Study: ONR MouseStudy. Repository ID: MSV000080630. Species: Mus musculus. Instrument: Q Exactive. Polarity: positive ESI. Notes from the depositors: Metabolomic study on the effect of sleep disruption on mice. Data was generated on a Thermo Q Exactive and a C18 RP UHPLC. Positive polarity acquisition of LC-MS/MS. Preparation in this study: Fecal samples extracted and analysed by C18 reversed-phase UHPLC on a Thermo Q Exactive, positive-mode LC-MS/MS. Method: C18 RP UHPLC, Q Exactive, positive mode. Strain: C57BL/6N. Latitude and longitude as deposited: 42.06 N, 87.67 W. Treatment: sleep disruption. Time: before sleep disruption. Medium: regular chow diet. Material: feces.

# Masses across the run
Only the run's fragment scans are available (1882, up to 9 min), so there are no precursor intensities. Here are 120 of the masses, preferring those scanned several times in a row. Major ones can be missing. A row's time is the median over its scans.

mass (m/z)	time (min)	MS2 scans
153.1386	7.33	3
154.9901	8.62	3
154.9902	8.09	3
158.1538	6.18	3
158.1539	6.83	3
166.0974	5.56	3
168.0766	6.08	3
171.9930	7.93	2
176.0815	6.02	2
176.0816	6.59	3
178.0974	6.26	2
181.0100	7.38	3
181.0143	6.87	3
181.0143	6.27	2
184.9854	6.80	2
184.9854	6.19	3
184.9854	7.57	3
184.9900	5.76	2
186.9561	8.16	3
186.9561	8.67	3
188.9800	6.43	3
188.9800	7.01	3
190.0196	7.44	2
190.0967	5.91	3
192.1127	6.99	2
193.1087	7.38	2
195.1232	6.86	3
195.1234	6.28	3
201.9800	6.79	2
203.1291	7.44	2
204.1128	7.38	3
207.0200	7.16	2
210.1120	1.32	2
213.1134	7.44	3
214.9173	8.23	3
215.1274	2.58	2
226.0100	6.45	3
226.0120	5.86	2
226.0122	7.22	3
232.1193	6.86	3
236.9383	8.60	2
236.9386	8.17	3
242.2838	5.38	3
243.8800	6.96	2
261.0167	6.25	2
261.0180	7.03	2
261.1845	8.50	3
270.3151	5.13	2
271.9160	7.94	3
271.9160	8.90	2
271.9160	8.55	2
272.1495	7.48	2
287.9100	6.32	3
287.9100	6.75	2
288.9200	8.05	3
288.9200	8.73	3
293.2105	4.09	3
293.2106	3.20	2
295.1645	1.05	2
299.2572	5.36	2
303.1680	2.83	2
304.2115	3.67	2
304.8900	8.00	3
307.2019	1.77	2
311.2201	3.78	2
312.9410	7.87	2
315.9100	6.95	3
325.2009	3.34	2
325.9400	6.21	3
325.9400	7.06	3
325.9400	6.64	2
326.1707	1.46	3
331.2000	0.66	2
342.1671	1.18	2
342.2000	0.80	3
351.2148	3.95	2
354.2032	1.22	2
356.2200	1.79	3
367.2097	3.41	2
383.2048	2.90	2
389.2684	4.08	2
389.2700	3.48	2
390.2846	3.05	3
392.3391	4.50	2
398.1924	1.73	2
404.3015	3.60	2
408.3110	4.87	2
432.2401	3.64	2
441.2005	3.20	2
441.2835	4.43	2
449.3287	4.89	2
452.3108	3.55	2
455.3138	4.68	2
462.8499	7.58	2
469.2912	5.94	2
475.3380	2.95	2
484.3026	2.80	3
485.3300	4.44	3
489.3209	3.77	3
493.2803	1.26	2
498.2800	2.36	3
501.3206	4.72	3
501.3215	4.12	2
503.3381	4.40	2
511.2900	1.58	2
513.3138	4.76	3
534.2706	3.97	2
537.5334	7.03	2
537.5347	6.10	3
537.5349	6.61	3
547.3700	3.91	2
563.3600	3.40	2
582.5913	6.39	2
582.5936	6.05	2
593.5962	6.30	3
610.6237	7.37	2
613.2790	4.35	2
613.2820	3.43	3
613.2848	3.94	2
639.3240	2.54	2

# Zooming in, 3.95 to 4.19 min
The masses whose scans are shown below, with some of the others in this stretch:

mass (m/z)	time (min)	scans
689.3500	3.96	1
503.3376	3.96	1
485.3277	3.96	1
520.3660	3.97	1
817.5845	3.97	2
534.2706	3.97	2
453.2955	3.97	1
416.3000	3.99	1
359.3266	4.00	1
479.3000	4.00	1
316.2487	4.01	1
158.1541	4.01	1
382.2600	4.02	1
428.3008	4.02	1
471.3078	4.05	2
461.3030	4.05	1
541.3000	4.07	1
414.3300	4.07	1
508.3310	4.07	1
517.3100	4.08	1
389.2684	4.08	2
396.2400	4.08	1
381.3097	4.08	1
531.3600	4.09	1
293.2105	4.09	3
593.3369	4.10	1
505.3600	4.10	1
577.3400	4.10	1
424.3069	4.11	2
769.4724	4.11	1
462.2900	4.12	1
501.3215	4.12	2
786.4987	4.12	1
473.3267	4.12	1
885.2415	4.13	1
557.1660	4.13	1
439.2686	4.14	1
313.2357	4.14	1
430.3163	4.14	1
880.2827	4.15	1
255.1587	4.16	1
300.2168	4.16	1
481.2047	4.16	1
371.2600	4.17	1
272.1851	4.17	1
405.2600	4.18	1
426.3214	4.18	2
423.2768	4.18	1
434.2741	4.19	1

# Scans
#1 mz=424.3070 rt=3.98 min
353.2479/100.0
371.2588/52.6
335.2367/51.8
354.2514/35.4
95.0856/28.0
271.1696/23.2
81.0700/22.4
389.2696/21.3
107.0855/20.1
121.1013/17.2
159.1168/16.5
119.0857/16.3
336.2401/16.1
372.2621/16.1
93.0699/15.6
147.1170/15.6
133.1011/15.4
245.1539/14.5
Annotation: Ion C24H42NO5+, likely [M+NH4]+ of C24H38O5; structure open. Confidence 0.93. Likely class: Steroids and steroid derivatives. A better scan would help confirm this.
Annotated peaks: 81.0700 C6H9+; 93.0699 C7H9+; 95.0856 C7H11+; 107.0855 C8H11+; 119.0857 C9H11+; 133.1011 C10H13+; 147.1170 C11H15+; 159.1168 C12H15+; 335.2367 C24H31O+; 353.2479 C24H33O2+; 371.2588 C24H35O3+; 389.2696 C24H37O4+
Ranked candidates for C24H38O5 [M+NH4]+: 7-Ketodeoxycholic acid, CC(CCC(=O)O)C1CCC2C3C(=O)CC4CC(O)CCC4(C)C3CC(O)C12C: 0.46; CC(CCC(=O)O)C1CCC2C3CCC4CC(O)CCC4(C)C3CC(=O)OC12C: 0.03; CC(CCC(=O)O)C1CCC2C3CCC4CC(O)CC(=O)C4(C)C3CC(O)C12C: 0.03; CC(CCC(=O)O)C1CCC2C3C(=O)CC4CC(O)CCC4(C)C3C(O)CC12C: 0.03; not listed: 0.45

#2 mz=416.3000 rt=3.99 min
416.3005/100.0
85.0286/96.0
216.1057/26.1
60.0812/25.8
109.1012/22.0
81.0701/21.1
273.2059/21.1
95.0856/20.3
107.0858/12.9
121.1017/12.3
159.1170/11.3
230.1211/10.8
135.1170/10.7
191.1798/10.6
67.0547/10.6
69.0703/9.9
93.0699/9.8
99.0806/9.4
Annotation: [M+H]+ of CAR 15:1;O2, C22H41NO6 (rule-based lipid annotation).
Annotated peaks: 60.0812 C3H10N+; 67.0547 C5H7+; 69.0703 C5H9+; 81.0701 C6H9+; 85.0286 C4H5O2+; 93.0699 C7H9+; 95.0856 C7H11+; 99.0806 C6H11O+; 107.0858 C8H11+; 109.1012 C8H13+; 135.1170 C10H15+; 159.1170 C12H15+; 191.1798 C14H23+; 273.2059 C15H29O4+; 416.3005 precursor

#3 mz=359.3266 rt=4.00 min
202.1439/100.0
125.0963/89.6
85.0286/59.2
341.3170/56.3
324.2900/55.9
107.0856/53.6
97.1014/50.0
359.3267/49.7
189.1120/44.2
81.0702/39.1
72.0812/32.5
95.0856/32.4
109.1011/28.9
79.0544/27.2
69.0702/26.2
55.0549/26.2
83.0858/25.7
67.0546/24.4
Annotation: C20H43N2O3+ fits the precursor's mass; [M+H]+ of C20H42N2O3. Structure not assigned.
Annotated peaks: 55.0549 C4H7+; 67.0546 C5H7+; 69.0702 C5H9+; 72.0812 C4H10N+; 79.0544 C6H7+; 81.0702 C6H9+; 83.0858 C6H11+; 85.0286 C4H5O2+; 95.0856 C7H11+; 97.1014 C7H13+; 107.0856 C8H11+; 109.1011 C8H13+; 125.0963 C8H13O+; 202.1439 C10H20NO3+; 324.2900 C20H38NO2+; 341.3170 C20H41N2O2+; 359.3267 precursor

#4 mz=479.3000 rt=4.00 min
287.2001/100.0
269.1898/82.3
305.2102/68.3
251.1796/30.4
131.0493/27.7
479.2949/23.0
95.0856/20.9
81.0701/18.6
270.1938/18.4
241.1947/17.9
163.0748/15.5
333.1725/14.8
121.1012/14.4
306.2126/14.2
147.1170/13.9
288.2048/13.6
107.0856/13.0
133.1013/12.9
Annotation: Small ions: 147.1170 C11H15+, 133.1013 C10H13+, 107.0856 C8H11+, 95.0856 C7H11+, 81.0701 C6H9+.

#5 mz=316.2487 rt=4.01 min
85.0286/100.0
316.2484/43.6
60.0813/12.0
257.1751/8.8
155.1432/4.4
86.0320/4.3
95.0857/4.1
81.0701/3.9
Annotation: CAR 10:0, C17H33NO4, [M+H]+ (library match). Belongs to acylcarnitine.
Annotated peaks: 60.0813 C3H10N+; 81.0701 C6H9+; 85.0286 C4H5O2+; 95.0857 C7H11+; 155.1432 C10H19O+; 257.1751 C14H25O4+; 316.2484 precursor

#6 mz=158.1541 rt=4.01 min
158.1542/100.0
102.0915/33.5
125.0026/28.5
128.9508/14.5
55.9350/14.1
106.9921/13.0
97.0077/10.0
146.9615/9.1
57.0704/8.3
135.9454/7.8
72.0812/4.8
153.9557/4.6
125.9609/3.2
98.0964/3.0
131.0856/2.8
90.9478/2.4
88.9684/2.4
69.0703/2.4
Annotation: Ion C9H20NO+, likely [M+H]+ of C9H19NO; structure open.

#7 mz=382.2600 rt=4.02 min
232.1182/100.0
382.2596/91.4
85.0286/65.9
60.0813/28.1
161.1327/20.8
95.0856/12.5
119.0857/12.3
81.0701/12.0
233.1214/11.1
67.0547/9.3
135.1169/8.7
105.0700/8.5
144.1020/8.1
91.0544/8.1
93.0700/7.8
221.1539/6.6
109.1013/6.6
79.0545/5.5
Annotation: [M+H]+ of CAR 14:3;O, C21H35NO5 (rule-based lipid annotation).
Annotated peaks: 60.0813 C3H10N+; 67.0547 C5H7+; 79.0545 C6H7+; 81.0701 C6H9+; 85.0286 C4H5O2+; 91.0544 C7H7+; 93.0700 C7H9+; 95.0856 C7H11+; 105.0700 C8H9+; 109.1013 C8H13+; 119.0857 C9H11+; 135.1169 C10H15+; 144.1020 C7H14NO2+; 161.1327 C12H17+; 221.1539 C14H21O2+; 232.1182 C10H18NO5+; 382.2596 precursor

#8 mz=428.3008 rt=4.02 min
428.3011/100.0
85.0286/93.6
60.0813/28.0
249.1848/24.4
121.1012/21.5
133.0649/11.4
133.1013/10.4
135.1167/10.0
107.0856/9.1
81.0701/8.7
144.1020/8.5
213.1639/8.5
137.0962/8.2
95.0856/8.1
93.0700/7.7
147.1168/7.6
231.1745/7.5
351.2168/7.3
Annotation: [M+H]+ of CAR 16:2;O2, C23H41NO6 (rule-based lipid annotation). Only the carbons, unsaturation and extra oxygens of the chain are known.
Annotated peaks: 60.0813 C3H10N+; 81.0701 C6H9+; 85.0286 C4H5O2+; 93.0700 C7H9+; 95.0856 C7H11+; 107.0856 C8H11+; 133.0649 C9H9O+; 133.1013 C10H13+; 135.1167 C10H15+; 137.0962 C9H13O+; 144.1020 C7H14NO2+; 147.1168 C11H15+; 213.1639 C16H21+; 231.1745 C16H23O+; 249.1848 C16H25O2+; 351.2168 C20H31O5+; 428.3011 precursor

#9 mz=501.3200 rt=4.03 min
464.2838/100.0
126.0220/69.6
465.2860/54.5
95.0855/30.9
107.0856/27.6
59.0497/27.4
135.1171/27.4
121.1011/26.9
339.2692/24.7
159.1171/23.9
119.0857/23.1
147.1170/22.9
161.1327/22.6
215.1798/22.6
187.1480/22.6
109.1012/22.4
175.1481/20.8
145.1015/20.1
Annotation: Ion C30H45O6+, likely [M+H]+ of C30H44O6; structure open. A better scan would help confirm this. Confidence 0.77.
Annotated peaks: 59.0497 C3H7O+; 95.0855 C7H11+; 107.0856 C8H11+; 109.1012 C8H13+; 119.0857 C9H11+; 135.1171 C10H15+; 145.1015 C11H13+; 147.1170 C11H15+; 159.1171 C12H15+; 161.1327 C12H17+; 175.1481 C13H19+; 187.1480 C14H19+; 215.1798 C16H23+; 339.2692 C24H35O+

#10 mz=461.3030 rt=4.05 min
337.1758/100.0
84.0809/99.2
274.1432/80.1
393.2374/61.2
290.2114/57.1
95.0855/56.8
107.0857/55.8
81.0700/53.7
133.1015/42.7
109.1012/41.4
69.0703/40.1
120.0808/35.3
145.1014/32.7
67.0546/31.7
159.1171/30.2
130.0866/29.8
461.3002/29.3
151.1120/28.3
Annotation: Composition C26H41N2O5+; not identified further. Confidence 0.98.
Annotated peaks: 67.0546 C5H7+; 69.0703 C5H9+; 81.0700 C6H9+; 84.0809 C5H10N+; 95.0855 C7H11+; 107.0857 C8H11+; 109.1012 C8H13+; 120.0808 C8H10N+; 130.0866 C6H12NO2+; 133.1015 C10H13+; 145.1014 C11H13+; 151.1120 C10H15O+; 159.1171 C12H15+; 274.1432 C16H20NO3+; 290.2114 C18H28NO2+; 337.1758 C17H25N2O5+; 393.2374 C21H33N2O5+; 461.3002 precursor

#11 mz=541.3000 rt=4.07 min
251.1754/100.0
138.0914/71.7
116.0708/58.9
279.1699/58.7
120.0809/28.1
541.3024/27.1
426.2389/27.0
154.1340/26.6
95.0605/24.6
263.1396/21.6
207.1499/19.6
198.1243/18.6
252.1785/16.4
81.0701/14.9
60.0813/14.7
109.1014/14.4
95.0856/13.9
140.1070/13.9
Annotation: Best ion formula, uncertain: C29H41N4O6+. A better scan would help confirm this. Confidence 0.73.
Annotated peaks: 60.0813 C3H10N+; 81.0701 C6H9+; 95.0605 C5H7N2+; 95.0856 C7H11+; 109.1014 C8H13+; 116.0708 C5H10NO2+; 120.0809 C8H10N+; 138.0914 C8H12NO+; 140.1070 C8H14NO+; 154.1340 C8H16N3+; 198.1243 C9H16N3O2+; 207.1499 C12H19N2O+; 251.1754 C14H23N2O2+; 263.1396 C14H19N2O3+; 279.1699 C15H23N2O3+; 426.2389 C24H32N3O4+; 541.3024 precursor

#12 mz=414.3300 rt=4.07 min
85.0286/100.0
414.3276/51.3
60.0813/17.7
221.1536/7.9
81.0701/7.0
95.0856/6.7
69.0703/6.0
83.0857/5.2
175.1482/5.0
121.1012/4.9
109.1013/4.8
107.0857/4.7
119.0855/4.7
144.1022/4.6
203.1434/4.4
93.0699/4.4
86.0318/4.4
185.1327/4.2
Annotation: Small ions: 95.0856 C7H11+, 85.0286 C4H5O2+, 83.0857 C6H11+, 81.0701 C6H9+, 69.0703 C5H9+, 60.0813 C3H10N+.

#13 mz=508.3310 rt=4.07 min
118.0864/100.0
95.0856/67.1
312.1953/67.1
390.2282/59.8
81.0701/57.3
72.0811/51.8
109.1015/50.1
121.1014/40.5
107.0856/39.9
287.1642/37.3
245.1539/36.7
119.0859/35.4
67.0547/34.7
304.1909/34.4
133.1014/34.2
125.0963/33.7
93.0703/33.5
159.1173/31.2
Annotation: Composition C28H46NO7+; not identified further. Confidence 0.95.
Annotated peaks: 67.0547 C5H7+; 72.0811 C4H10N+; 81.0701 C6H9+; 93.0703 C7H9+; 95.0856 C7H11+; 107.0856 C8H11+; 109.1015 C8H13+; 118.0864 C5H12NO2+; 119.0859 C9H11+; 125.0963 C8H13O+; 133.1014 C10H13+; 159.1173 C12H15+; 245.1539 C16H21O2+; 287.1642 C18H23O3+; 304.1909 C18H26NO3+; 390.2282 C22H32NO5+

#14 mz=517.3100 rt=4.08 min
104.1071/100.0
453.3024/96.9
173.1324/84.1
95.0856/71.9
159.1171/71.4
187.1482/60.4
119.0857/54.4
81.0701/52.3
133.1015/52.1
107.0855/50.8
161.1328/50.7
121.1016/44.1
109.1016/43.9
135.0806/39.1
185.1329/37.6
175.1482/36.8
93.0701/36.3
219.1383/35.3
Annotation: Formula candidates: C29H45N2O4S+, score 0.17. Small ions: 161.1328 C12H17+, 159.1171 C12H15+, 133.1015 C10H13+, 119.0857 C9H11+, 109.1016 C8H13+, 107.0855 C8H11+, 104.1071 C5H14NO+, 95.0856 C7H11+, 93.0701 C7H9+, 81.0701 C6H9+.

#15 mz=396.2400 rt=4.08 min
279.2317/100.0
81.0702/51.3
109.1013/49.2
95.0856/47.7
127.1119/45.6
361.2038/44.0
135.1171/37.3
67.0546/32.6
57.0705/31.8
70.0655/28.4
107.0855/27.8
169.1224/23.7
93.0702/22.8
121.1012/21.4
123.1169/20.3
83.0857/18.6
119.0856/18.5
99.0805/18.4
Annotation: Composition C18H38NO6S+; not identified further. Confidence 0.92.
Annotated peaks: 57.0705 C4H9+; 67.0546 C5H7+; 81.0702 C6H9+; 83.0857 C6H11+; 93.0702 C7H9+; 95.0856 C7H11+; 99.0805 C6H11O+; 107.0855 C8H11+; 109.1013 C8H13+; 119.0856 C9H11+; 123.1169 C9H15+; 127.1119 C8H15O+; 135.1171 C10H15+; 169.1224 C10H17O2+; 361.2038 C18H33O5S+

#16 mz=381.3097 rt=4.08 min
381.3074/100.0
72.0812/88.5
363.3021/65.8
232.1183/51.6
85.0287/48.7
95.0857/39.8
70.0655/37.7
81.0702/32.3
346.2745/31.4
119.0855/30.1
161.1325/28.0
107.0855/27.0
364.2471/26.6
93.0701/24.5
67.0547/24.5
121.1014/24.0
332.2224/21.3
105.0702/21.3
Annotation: Comes out with scan 3, and the two masses fit one molecule, C20H42N2O3, as [M+H]+ there and [M+Na]+ here. Going by this scan only: Neutral losses: H2O + NH3 to 346.2745. Small ions: 161.1325 C12H17+, 119.0855 C9H11+, 107.0855 C8H11+, 105.0702 C8H9+, 95.0857 C7H11+, 93.0701 C7H9+, 85.0287 C4H5O2+, 81.0702 C6H9+, 72.0812 C4H10N+, 70.0655 C4H8N+, 67.0547 C5H7+.

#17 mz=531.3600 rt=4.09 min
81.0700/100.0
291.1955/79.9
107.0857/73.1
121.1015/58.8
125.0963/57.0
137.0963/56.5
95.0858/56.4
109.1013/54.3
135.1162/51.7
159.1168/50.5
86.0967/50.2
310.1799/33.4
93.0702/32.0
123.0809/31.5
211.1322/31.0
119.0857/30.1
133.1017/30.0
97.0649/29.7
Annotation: Formula candidates: C31H51N2O3S+, score 0.08. Small ions: 159.1168 C12H15+, 133.1017 C10H13+, 119.0857 C9H11+, 109.1013 C8H13+, 107.0857 C8H11+, 95.0858 C7H11+, 93.0702 C7H9+, 86.0967 C5H12N+, 81.0700 C6H9+.

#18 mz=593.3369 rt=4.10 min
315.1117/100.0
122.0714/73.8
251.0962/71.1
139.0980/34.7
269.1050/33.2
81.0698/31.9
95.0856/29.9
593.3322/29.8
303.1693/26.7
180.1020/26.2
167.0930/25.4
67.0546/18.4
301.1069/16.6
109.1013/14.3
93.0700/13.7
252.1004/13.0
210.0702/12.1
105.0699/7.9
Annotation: Ion C33H45N4O6+, likely [M+H]+ of C33H44N4O6; structure open. A better scan would help confirm this. Confidence 0.81.
Annotated peaks: 67.0546 C5H7+; 81.0698 C6H9+; 93.0700 C7H9+; 95.0856 C7H11+; 105.0699 C8H9+; 109.1013 C8H13+; 122.0714 C6H8N3+; 139.0980 C6H11N4+; 167.0930 C7H11N4O+; 180.1020 C10H14NO2+; 303.1693 C17H23N2O3+; 315.1117 C20H15N2O2+; 593.3322 precursor
Ranked candidates for C33H44N4O6 [M+H]+: Urobilinogen, CCC1=C(C)C(Cc2[nH]c(Cc3[nH]c(CC4NC(=O)C(C)=C4CC)c(C)c3CCC(=O)O)c(CCC(=O)O)c2C)NC1=O: 0.33; CCC1=C(C)C(Cc2[nH]c(Cc3[nH]c(CC4NC(=O)C(CC)=C4C)c(C)c3CCC(=O)O)c(CCC(=O)O)c2C)NC1=O: 0.06; not listed: 0.61

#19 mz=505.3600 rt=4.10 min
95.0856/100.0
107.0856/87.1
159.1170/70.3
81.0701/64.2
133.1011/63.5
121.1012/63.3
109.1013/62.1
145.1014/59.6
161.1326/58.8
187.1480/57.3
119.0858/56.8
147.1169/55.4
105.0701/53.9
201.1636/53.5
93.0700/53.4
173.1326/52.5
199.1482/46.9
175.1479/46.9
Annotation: Small ions: 173.1326 C13H17+, 161.1326 C12H17+, 159.1170 C12H15+, 147.1169 C11H15+, 145.1014 C11H13+, 133.1011 C10H13+, 119.0858 C9H11+, 109.1013 C8H13+, 107.0856 C8H11+, 105.0701 C8H9+, 95.0856 C7H11+, 93.0700 C7H9+, 81.0701 C6H9+.

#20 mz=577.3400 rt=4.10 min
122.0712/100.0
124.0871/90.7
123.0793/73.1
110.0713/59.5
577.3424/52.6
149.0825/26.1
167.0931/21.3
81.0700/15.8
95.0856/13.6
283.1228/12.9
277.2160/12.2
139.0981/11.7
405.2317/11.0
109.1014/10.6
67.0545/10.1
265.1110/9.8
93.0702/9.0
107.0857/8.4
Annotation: Small ions: 109.1014 C8H13+, 107.0857 C8H11+, 95.0856 C7H11+, 93.0702 C7H9+, 81.0700 C6H9+, 67.0545 C5H7+.

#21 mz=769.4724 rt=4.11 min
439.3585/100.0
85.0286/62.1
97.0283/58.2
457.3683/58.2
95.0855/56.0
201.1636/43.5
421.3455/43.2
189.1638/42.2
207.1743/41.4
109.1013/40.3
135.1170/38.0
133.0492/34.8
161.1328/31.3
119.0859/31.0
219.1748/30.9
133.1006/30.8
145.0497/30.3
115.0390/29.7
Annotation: Small ions: 161.1328 C12H17+, 135.1170 C10H15+, 119.0859 C9H11+, 115.0390 C5H7O3+, 109.1013 C8H13+, 95.0855 C7H11+, 85.0286 C4H5O2+.

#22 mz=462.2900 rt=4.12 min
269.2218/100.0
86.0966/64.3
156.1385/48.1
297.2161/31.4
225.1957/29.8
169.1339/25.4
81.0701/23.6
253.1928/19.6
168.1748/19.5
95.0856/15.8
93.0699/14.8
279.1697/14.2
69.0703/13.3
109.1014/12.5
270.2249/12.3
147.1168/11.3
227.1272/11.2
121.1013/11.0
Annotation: Small ions: 168.1748 C11H22N+, 147.1168 C11H15+, 109.1014 C8H13+, 95.0856 C7H11+, 93.0699 C7H9+, 86.0966 C5H12N+, 81.0701 C6H9+, 69.0703 C5H9+.

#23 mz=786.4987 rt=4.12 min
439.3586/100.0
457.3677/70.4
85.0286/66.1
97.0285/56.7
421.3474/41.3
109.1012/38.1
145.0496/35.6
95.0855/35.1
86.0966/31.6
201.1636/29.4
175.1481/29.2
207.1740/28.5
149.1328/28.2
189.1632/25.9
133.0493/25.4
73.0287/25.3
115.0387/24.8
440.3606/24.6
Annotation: Composition C41H72NO13+; not identified further. Confidence 0.98. Likely class: Prenol lipids.
Annotated peaks: 73.0287 C3H5O2+; 85.0286 C4H5O2+; 95.0855 C7H11+; 97.0285 C5H5O2+; 109.1012 C8H13+; 115.0387 C5H7O3+; 133.0493 C5H9O4+; 145.0496 C6H9O4+; 149.1328 C11H17+; 175.1481 C13H19+; 189.1632 C14H21+; 201.1636 C15H21+; 207.1740 C14H23O+; 421.3474 C30H45O+; 439.3586 C30H47O2+; 457.3677 C30H49O3+

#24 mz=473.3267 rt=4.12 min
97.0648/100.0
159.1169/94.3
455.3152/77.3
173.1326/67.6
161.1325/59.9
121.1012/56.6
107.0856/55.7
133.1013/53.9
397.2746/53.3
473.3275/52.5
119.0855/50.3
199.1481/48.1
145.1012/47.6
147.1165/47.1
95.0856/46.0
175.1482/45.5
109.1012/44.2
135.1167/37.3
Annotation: Composition C29H45O5+; not identified further. Confidence 1.00.
Annotated peaks: 95.0856 C7H11+; 97.0648 C6H9O+; 107.0856 C8H11+; 109.1012 C8H13+; 119.0855 C9H11+; 133.1013 C10H13+; 135.1167 C10H15+; 145.1012 C11H13+; 147.1165 C11H15+; 159.1169 C12H15+; 161.1325 C12H17+; 173.1326 C13H17+; 175.1482 C13H19+; 199.1481 C15H19+; 397.2746 C26H37O3+; 455.3152 C29H43O4+; 473.3275 precursor

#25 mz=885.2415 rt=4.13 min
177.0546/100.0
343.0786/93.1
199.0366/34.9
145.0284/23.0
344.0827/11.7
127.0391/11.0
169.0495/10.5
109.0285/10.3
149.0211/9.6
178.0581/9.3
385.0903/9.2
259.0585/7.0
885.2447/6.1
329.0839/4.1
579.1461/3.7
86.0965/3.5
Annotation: Tentatively COc1cc(C=CC(=O)OCC2OC(COC(C)=O)(OC3OC(COC(C)=O)C(O)C(OC(C)=O)C3OC(C)=O)C(OC(=O)C=Cc3ccc(O)c(OC)c3)C2O)ccc1O or a related isomer (C40H46O21, [M+Na]+). Confidence 0.53. Likely class: Carboxylic acids and derivatives.
Annotated peaks: 109.0285 C6H5O2+; 127.0391 C6H7O3+; 145.0284 C9H5O2+; 149.0211 C6H6NaO3+; 169.0495 C8H9O4+; 177.0546 C10H9O3+; 199.0366 C10H8NaO3+; 885.2447 precursor

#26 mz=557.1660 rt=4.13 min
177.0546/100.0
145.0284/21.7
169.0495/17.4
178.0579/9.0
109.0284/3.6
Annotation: Composition C28H29O12+; not identified further. Confidence 0.91. Likely class: Cinnamic acids and derivatives.
Annotated peaks: 145.0284 C9H5O2+; 169.0495 C8H9O4+; 177.0546 C10H9O3+

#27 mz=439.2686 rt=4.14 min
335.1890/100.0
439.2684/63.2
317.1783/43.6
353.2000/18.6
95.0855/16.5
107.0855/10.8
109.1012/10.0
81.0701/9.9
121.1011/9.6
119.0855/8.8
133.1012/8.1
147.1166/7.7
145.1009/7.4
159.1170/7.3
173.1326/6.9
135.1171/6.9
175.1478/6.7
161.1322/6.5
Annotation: Best ion formula, uncertain: C24H39O7+. The call may need more than this one scan. Some main peaks are unassigned, so the spectrum may be mixed.

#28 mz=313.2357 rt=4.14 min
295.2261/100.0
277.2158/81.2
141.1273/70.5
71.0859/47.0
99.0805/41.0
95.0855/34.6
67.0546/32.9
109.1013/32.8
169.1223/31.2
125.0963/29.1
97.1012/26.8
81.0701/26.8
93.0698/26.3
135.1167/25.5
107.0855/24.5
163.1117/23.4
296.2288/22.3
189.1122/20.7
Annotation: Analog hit: 8-hydroxy-8-(3-octyloxiran-2-yl)octanoic acid | CCCCCCCCC1OC1C(O)CCCCCCC(=O)O | [M+H-H2O]+ | delta +15.9949 | +O. (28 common, 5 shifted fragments) Ion formula C18H33O4+. Treat the relationship as a lead only.
Annotated peaks: 67.0546 C5H7+; 71.0859 C5H11+; 81.0701 C6H9+; 93.0698 C7H9+; 95.0855 C7H11+; 97.1012 C7H13+; 99.0805 C6H11O+; 107.0855 C8H11+; 109.1013 C8H13+; 125.0963 C8H13O+; 135.1167 C10H15+; 141.1273 C9H17O+; 163.1117 C11H15O+; 277.2158 C18H29O2+; 295.2261 C18H31O3+

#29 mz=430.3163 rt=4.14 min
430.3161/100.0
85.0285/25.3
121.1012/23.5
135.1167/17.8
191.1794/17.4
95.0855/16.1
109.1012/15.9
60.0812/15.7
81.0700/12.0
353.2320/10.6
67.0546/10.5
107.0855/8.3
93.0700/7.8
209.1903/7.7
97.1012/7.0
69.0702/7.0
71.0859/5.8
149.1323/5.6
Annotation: Lipid: CAR 16:1;O2 (C23H43NO6, [M+H]+). Only the carbons, unsaturation and extra oxygens of the chain are known.
Annotated peaks: 60.0812 C3H10N+; 67.0546 C5H7+; 69.0702 C5H9+; 71.0859 C5H11+; 81.0700 C6H9+; 85.0285 C4H5O2+; 93.0700 C7H9+; 95.0855 C7H11+; 97.1012 C7H13+; 107.0855 C8H11+; 109.1012 C8H13+; 135.1167 C10H15+; 149.1323 C11H17+; 191.1794 C14H23+; 209.1903 C14H25O+; 353.2320 C20H33O5+; 430.3161 precursor

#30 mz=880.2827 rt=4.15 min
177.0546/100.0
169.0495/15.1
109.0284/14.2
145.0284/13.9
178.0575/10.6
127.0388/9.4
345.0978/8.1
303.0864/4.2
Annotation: Elutes with scan 25, and the two masses fit one molecule, C40H46O21, as [M+Na]+ there and [M+NH4]+ here. Tentatively COc1cc(C=CC(=O)OCC2OC(COC(C)=O)(OC3OC(COC(C)=O)C(O)C(OC(C)=O)C3OC(C)=O)C(OC(=O)C=Cc3ccc(O)c(OC)c3)C2O)ccc1O or a related isomer (C40H46O21, [M+NH4]+). Confidence 0.52. Likely class: Carboxylic acids and derivatives. This ion alone may not settle the call.
Annotated peaks: 109.0284 C6H5O2+; 127.0388 C6H7O3+; 145.0284 C9H5O2+; 169.0495 C8H9O4+; 177.0546 C10H9O3+; 303.0864 C16H15O6+; 345.0978 C18H17O7+

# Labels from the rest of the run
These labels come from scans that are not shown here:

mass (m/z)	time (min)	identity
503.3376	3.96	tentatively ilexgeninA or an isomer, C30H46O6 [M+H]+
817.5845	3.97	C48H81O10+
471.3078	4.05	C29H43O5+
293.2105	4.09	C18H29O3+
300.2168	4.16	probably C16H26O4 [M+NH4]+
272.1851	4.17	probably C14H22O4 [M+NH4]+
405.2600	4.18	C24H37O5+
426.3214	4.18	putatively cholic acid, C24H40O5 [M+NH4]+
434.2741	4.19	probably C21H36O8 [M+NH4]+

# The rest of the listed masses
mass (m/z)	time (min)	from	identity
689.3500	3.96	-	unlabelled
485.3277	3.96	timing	probably [M+H-H2O]+ of the molecule that gives 503.3376 (tentatively ilexgeninA or an isomer)
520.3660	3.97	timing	probably [M+NH4]+ of the molecule that gives 503.3376 (tentatively ilexgeninA or an isomer)
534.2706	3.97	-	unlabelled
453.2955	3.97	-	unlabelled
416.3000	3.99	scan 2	CAR 15:1;O2, C22H41NO6 [M+H]+
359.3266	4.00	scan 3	probably C20H42N2O3 [M+H]+
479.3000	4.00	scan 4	unlabelled
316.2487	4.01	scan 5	putatively CAR 10:0, C17H33NO4 [M+H]+
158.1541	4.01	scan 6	probably C9H19NO [M+H]+
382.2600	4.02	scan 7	CAR 14:3;O, C21H35NO5 [M+H]+
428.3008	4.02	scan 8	CAR 16:2;O2, C23H41NO6 [M+H]+
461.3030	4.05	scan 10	C26H41N2O5+
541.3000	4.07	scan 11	tentatively C29H41N4O6+
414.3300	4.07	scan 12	unlabelled
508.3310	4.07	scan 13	C28H46NO7+
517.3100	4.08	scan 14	unlabelled
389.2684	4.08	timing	probably [M+H-H2O]+ of the molecule that gives 424.3069 (C24H38O5)
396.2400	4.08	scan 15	C18H38NO6S+
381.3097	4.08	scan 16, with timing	probably [M+Na]+ of the molecule that gives 359.3266 (C20H42N2O3)
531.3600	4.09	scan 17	unlabelled
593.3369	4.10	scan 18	probably C33H44N4O6 [M+H]+
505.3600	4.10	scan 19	unlabelled
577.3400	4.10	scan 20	unlabelled
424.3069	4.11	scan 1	probably C24H38O5 [M+NH4]+
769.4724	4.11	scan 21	unlabelled
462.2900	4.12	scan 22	unlabelled
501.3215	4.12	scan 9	probably C30H44O6 [M+H]+
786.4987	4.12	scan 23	C41H72NO13+
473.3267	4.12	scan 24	C29H45O5+
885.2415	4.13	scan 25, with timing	probably [M+Na]+ of the molecule that gives 880.2827 (C40H46O21)
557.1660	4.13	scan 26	C28H29O12+
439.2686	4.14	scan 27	tentatively C24H39O7+ (the spectrum may be mixed)
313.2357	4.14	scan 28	C18H33O4+
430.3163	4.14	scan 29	CAR 16:1;O2, C23H43NO6 [M+H]+
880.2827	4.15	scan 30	tentatively COc1cc(C=CC(=O)OCC2OC(COC(C)=O)(OC3OC(COC(C)=O)C(O)C(OC(C)=O)C3OC(C)=O)C(OC(=O)C=Cc3ccc(O)c(OC)c3)C2O)ccc1O or an isomer, C40H46O21 [M+NH4]+
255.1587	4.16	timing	probably [M+H]+ of the molecule that gives 272.1851 (C14H22O4)
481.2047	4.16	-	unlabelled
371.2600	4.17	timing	probably [M+H-2H2O]+ of the molecule that gives 424.3069 (C24H38O5)
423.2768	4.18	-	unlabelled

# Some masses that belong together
- At 3.96 min, 3 masses probably come from one molecule, tentatively ilexgeninA or an isomer (C30H46O6): 503.3376 [M+H]+, 520.3660 [M+NH4]+ and 485.3277 [M+H-H2O]+.
- At 4.00 min, 2 masses probably come from one molecule, C20H42N2O3: 359.3266 [M+H]+ and 381.3097 [M+Na]+.
- At 4.11 min, 3 masses probably come from one molecule, C24H38O5: 424.3069 [M+NH4]+, 389.2684 [M+H-H2O]+ and 371.2600 [M+H-2H2O]+.
- At 4.15 min, 2 masses probably come from one molecule, tentatively COc1cc(C=CC(=O)OCC2OC(COC(C)=O)(OC3OC(COC(C)=O)C(O)C(OC(C)=O)C3OC(C)=O)C(OC(=O)C=Cc3ccc(O)c(OC)c3)C2O)ccc1O or an isomer (C40H46O21): 880.2827 [M+NH4]+ and 885.2415 [M+Na]+.
- At 4.17 min, 2 masses probably come from one molecule, C14H22O4: 272.1851 [M+NH4]+ and 255.1587 [M+H]+.